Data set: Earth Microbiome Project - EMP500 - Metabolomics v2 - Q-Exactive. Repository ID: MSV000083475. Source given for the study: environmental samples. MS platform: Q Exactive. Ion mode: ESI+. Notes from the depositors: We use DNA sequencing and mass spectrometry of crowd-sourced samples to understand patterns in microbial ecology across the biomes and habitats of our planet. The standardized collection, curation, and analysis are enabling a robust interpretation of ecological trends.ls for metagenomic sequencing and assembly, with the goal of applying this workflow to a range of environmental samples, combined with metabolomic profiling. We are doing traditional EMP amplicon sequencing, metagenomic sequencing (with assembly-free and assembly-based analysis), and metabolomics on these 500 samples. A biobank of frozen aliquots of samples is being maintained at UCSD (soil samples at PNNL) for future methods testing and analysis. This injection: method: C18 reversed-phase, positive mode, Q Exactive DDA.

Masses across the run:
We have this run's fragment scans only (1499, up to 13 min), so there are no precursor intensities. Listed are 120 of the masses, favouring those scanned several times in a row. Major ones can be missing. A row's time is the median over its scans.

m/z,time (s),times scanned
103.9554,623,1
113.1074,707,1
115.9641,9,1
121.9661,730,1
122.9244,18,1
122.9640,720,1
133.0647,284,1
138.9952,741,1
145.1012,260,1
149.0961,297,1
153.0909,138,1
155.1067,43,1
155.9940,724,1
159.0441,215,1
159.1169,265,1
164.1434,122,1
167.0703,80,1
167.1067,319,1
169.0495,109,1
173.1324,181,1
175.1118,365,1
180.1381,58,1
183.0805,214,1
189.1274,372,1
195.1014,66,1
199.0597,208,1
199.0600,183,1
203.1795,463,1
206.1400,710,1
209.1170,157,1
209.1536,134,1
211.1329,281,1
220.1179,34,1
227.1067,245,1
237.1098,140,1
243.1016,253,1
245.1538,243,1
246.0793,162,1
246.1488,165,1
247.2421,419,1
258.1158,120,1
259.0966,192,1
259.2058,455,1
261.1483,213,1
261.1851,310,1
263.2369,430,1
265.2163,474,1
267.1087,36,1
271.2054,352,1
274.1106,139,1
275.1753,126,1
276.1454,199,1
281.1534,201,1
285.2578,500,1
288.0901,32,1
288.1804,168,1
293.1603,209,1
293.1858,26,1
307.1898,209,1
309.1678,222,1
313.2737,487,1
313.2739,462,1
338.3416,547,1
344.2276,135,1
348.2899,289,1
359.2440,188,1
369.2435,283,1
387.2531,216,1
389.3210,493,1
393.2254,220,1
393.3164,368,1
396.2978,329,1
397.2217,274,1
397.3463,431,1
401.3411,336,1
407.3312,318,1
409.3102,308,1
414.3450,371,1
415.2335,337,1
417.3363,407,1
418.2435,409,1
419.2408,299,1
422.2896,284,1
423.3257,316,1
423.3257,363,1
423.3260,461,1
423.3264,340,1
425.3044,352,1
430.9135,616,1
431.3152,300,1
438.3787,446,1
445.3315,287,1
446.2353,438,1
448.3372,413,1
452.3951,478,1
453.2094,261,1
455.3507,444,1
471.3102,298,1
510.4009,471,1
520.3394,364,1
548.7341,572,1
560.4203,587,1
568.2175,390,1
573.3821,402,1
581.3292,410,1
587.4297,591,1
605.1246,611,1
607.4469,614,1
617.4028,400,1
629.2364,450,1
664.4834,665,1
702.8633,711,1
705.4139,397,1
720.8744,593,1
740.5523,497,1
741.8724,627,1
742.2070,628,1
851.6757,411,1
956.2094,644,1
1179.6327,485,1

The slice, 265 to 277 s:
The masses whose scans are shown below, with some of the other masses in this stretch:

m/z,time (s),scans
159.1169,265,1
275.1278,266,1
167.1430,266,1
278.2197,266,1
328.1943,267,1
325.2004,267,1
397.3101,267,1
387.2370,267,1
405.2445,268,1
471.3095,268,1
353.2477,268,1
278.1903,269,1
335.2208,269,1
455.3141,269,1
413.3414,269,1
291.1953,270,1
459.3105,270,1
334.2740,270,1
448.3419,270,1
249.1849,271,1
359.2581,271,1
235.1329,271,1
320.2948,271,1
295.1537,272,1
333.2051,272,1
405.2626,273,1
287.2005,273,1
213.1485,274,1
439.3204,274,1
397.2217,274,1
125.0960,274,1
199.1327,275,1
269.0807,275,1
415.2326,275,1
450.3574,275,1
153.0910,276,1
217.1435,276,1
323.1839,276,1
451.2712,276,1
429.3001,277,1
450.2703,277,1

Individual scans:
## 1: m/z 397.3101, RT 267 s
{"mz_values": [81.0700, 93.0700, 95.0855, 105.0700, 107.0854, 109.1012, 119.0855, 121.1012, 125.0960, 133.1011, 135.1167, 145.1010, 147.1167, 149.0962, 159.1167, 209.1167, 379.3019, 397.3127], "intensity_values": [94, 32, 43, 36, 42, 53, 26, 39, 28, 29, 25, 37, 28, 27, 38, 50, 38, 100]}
Small ions: 159.1167 C12H15+, 109.1012 C8H13+, 107.0854 C8H11+, 95.0855 C7H11+, 81.0700 C6H9+.

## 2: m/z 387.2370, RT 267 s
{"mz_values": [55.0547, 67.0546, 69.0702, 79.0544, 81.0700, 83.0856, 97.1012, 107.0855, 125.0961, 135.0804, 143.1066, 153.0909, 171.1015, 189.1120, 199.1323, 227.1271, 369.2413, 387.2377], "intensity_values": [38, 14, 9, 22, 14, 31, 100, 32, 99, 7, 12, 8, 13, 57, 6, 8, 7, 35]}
Composition C20H35O7+; not identified further. (p = 1.00)

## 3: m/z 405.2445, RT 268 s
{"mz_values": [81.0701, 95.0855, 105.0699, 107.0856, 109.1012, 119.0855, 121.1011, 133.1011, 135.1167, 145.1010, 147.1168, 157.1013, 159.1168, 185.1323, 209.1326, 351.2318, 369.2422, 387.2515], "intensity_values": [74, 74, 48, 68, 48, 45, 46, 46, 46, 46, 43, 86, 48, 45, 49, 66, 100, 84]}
Likely formula C21H34F2O5 ([M+H]+, ion C21H35F2O5+). (p = 0.76).
Structure candidates for C21H34F2O5 [M+H]+, most likely first:
cobiprostone, CCC(C)CC(F)(F)C1(O)CCC2C(CC(=O)C2CCCCCCC(=O)O)O1 0.46
not listed 0.54

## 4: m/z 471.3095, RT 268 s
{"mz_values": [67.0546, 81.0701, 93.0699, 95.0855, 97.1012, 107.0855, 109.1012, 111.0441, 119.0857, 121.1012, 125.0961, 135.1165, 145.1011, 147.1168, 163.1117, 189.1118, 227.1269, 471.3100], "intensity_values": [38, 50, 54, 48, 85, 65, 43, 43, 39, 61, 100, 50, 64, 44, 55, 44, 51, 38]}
Best ion formula, uncertain: C29H43O5+. A better scan would help confirm this. (p = 0.87)

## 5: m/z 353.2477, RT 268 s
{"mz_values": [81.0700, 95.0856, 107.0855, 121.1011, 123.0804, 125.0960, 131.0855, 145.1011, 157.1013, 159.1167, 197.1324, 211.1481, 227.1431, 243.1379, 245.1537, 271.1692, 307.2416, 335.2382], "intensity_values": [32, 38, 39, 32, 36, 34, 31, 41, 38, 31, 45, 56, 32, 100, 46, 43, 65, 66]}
Neutral losses: H2O to 335.2382, CH2O2 to 307.2416. Small ions: 157.1013 C12H13+, 125.0960 C8H13O+, 123.0804 C8H11O+, 107.0855 C8H11+, 95.0856 C7H11+.

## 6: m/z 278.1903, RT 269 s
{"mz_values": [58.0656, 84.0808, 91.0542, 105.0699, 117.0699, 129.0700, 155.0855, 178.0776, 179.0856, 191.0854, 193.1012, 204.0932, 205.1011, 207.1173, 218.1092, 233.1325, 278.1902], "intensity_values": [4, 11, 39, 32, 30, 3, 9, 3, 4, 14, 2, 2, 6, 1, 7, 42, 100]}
C20H23N, seen as [M+H]+. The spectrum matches Amitriptyline, c12ccccc1C(=CCCN(C)C)c1ccccc1CC2 (MSI level 2).

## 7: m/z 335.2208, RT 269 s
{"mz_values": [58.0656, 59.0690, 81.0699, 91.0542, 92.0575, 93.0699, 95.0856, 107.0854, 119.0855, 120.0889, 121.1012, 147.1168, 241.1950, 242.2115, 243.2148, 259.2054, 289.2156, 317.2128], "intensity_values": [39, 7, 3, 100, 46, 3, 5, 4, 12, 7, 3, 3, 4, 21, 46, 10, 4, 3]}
Likely formula C20H30O4 ([M+H]+, ion C20H31O4+).

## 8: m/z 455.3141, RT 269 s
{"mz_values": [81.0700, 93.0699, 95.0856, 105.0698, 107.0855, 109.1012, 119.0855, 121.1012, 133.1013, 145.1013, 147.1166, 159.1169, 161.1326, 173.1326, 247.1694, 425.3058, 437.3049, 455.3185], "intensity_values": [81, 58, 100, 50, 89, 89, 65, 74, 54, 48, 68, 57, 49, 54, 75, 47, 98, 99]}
Level 3: related to the [M+H-H2O]+ ion of enoxolone, CC1(C(=O)O)CCC2(C)CCC3(C)C(=CC(=O)C4C5(C)CCC(O)C(C)(C)C5CCC43C)C2C1, with +O -CH2 (+1.9793 Da). Ion formula C29H43O4+. The formula is firmer than the structure.

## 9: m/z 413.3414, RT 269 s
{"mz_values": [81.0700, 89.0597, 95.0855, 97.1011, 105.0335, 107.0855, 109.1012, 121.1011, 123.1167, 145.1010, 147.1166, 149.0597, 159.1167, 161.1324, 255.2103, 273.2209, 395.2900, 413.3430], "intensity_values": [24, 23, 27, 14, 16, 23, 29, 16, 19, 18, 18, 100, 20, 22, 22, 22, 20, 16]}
Composition C28H45O2+; not identified further. (p = 0.98) Class: Steroids and steroid derivatives.

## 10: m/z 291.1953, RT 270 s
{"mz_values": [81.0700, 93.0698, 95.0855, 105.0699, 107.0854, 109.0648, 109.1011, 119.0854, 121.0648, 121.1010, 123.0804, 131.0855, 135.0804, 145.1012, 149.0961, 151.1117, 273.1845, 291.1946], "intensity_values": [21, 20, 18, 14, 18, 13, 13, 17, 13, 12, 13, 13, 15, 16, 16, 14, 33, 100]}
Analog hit: FA 18:2;O3 | [M+H-2H2O]+ | delta -2.0157 | -H2. That gives C18H27O3+. Treat the relationship as a lead only.

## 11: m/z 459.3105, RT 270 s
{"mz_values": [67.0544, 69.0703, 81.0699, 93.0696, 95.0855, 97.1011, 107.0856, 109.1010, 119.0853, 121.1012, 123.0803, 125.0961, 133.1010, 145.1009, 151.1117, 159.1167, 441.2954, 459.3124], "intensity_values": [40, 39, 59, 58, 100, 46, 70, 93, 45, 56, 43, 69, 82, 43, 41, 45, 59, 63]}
Composition C28H43O5+; not identified further. This ion alone may not settle the call. (p = 0.96)

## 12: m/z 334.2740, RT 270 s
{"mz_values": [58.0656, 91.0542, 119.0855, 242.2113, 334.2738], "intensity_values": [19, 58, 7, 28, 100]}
Likely formula C21H36NO2 ([M]+, ion C21H36NO2+). (p = 0.98). Class: Benzene and substituted derivatives.
Structure candidates for C21H36NO2 [M]+, most likely first:
C[N+](C)(CCCCCCCCCCCC(=O)O)Cc1ccccc1 (in silico) 0.20
not listed 0.80

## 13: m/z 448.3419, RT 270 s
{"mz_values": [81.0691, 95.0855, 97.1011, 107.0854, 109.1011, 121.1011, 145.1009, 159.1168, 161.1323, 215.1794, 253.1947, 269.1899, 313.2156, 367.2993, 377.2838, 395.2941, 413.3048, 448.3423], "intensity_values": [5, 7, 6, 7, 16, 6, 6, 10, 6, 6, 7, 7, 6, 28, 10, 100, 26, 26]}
Composition C27H46NO4+; not identified further. (p = 1.00) Class: Steroids and steroid derivatives.

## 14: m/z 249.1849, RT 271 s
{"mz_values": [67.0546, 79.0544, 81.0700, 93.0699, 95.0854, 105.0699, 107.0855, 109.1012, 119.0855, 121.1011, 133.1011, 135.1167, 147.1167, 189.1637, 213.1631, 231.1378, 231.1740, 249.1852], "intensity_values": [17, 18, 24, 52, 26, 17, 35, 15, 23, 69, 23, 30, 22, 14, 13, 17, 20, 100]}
Composition C16H25O2+; not identified further. (p = 1.00)

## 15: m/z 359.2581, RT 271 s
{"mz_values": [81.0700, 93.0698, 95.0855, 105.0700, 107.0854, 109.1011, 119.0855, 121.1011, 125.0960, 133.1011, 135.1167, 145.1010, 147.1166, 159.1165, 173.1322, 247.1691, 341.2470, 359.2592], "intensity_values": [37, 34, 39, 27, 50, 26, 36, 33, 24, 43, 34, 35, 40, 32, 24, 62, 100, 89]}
Composition C23H35O3+; not identified further. (p = 0.99).
Structure candidates for C23H36O4 [M+H-H2O]+, most likely first:
CC(CCC(=O)O)C1CCC2C3CCC4CC(O)CCC4(C)C3CC3OC312 0.18
Nor-3k, 7a-COOH, CC(CC(=O)O)C1CCC2C3C(O)CC4CC(=O)CCC4(C)C3CCC12C 0.08
not listed 0.74

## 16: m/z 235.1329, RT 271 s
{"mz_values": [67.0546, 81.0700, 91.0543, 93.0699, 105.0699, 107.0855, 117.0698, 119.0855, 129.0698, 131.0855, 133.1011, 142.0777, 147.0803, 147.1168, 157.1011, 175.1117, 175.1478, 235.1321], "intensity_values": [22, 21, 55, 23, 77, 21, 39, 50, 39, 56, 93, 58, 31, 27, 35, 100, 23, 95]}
Composition C14H19O3+; not identified further. (p = 1.00)

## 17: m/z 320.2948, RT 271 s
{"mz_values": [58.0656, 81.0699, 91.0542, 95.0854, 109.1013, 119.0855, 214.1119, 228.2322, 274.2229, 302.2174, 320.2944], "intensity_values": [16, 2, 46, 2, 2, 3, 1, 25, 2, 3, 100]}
Likely formula C21H38NO ([M]+, ion C21H38NO+). (p = 0.90). Class: Benzene and substituted derivatives.
Structure candidates for C21H38NO [M]+, most likely first:
benzyl-(12-hydroxydodecyl)-dimethylazanium, C[N+](C)(CCCCCCCCCCCCO)Cc1ccccc1 0.49
benzyl-(11-hydroxydodecyl)-dimethylazanium, CC(O)CCCCCCCCCC[N+](C)(C)Cc1ccccc1 0.08
benzyl-(2-hydroxydodecyl)-dimethylazanium, CCCCCCCCCCC(O)C[N+](C)(C)Cc1ccccc1 0.05
not listed 0.38

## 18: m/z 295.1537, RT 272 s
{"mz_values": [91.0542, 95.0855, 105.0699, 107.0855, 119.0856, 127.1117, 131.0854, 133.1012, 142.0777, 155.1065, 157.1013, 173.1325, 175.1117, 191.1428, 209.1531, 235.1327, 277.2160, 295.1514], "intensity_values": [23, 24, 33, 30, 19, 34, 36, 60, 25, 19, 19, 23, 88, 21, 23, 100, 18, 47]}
Likely formula C16H22O5 ([M+H]+, ion C16H23O5+). (p = 0.95)

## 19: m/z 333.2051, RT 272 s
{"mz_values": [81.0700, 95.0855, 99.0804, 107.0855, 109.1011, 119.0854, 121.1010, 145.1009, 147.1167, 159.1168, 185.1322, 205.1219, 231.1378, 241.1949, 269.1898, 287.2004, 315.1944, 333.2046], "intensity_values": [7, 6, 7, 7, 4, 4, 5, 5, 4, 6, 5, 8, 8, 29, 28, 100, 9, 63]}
Likely formula C20H28O4 ([M+H]+, ion C20H29O4+). (p = 0.91)

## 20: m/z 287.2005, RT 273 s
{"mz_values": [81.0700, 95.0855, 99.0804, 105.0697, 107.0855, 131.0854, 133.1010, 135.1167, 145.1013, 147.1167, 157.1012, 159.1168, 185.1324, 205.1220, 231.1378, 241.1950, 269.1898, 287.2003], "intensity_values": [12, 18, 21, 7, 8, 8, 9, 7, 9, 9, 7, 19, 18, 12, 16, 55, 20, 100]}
Composition C19H27O2+; not identified further. (p = 1.00)

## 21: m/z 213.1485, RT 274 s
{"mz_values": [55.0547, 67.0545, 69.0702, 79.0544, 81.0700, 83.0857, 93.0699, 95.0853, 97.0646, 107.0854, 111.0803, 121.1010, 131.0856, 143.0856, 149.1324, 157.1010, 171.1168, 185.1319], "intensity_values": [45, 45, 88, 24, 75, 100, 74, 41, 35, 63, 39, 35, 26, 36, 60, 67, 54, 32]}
Composition C12H21O3+; not identified further. (p = 1.00)

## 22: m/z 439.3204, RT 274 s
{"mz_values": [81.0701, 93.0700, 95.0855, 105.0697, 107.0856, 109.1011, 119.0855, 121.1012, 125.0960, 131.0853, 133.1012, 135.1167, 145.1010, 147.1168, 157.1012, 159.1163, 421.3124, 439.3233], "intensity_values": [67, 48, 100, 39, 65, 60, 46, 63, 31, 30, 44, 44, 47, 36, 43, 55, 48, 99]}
Level 3: related to the [M+H-H2O]+ ion of enoxolone, CC1(C(=O)O)CCC2(C)CCC3(C)C(=CC(=O)C4C5(C)CCC(O)C(C)(C)C5CCC43C)C2C1, with -CH2 (-14.0157 Da). Ion formula C29H43O3+. Treat the relationship as a lead only.

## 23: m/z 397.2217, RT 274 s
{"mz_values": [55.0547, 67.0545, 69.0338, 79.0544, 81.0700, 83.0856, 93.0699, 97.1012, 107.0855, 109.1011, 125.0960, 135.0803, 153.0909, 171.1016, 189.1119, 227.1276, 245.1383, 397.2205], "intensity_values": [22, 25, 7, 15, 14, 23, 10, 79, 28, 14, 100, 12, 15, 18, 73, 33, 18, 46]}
Best ion formula, uncertain: C21H33O7+. This ion alone may not settle the call. (p = 0.89)

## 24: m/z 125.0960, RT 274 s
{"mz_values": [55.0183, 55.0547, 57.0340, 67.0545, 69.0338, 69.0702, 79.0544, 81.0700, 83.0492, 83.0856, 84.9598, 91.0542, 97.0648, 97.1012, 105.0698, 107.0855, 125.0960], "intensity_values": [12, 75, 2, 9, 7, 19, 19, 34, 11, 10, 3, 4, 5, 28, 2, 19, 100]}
Composition C8H13O+; not identified further. (p = 1.00)

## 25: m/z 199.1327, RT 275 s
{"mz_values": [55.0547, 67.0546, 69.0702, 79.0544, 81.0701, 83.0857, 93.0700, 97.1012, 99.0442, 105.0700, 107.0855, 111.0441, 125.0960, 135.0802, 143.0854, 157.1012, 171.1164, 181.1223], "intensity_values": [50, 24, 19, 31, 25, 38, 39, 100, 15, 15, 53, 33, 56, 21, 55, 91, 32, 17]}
Composition C11H19O3+; not identified further. (p = 0.99)

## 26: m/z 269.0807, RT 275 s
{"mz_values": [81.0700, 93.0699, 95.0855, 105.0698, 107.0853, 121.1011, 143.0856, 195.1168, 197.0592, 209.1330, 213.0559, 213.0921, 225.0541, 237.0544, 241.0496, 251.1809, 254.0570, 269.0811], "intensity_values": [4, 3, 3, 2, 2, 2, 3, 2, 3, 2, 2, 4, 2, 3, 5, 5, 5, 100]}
Neutral losses: C2H4 to 241.0496, CH4O to 237.0544. Likely Formononetin, COc1ccc(-c2coc3cc(O)ccc3c2=O)cc1 or a close isomer (C16H12O4, [M+H]+).

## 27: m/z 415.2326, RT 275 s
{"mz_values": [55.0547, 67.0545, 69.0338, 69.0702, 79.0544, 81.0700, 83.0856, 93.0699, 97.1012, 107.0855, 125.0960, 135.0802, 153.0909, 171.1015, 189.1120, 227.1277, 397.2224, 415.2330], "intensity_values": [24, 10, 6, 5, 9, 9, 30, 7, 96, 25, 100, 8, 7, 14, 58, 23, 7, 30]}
Composition C21H35O8+; not identified further. (p = 0.94)

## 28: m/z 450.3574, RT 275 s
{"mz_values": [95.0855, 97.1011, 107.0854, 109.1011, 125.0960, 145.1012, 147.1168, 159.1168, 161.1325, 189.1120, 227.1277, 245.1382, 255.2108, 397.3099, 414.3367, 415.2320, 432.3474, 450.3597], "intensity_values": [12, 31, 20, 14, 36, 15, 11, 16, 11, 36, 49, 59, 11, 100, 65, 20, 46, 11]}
Composition C27H48NO4+; not identified further. (p = 1.00) Class: Steroids and steroid derivatives.

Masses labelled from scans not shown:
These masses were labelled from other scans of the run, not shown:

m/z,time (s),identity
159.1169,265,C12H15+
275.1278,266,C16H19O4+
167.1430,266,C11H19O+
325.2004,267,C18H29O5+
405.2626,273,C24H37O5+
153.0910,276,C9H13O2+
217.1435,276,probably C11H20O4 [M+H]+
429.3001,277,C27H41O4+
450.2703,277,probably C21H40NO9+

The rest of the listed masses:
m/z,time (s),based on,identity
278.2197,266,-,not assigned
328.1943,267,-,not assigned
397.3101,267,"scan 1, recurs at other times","not assigned (perhaps background, or a peak's tail)"
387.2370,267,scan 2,C20H35O7+
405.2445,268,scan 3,probably C21H34F2O5 [M+H]+
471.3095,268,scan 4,tentatively C29H43O5+
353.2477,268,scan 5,not assigned
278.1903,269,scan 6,"putatively Amitriptyline, C20H23N [M+H]+"
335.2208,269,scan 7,probably C20H30O4 [M+H]+
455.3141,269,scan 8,C29H43O4+
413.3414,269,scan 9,C28H45O2+
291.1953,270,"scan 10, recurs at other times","C18H27O3+ (perhaps background, or a peak's tail)"
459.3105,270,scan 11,probably C28H43O5+
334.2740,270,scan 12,probably C21H36NO2 [M]+
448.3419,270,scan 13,C27H46NO4+
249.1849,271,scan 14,C16H25O2+
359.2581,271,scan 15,C23H35O3+
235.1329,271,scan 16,C14H19O3+
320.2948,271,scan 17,probably C21H38NO [M]+
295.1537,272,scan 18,probably C16H22O5 [M+H]+
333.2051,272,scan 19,probably C20H28O4 [M+H]+
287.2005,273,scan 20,C19H27O2+
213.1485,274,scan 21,C12H21O3+
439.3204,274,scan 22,C29H43O3+
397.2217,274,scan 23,tentatively C21H33O7+
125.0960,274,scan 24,C8H13O+
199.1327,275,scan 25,C11H19O3+
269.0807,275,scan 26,"likely Formononetin or an isomer, C16H12O4 [M+H]+"
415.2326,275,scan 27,C21H35O8+
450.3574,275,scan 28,C27H48NO4+
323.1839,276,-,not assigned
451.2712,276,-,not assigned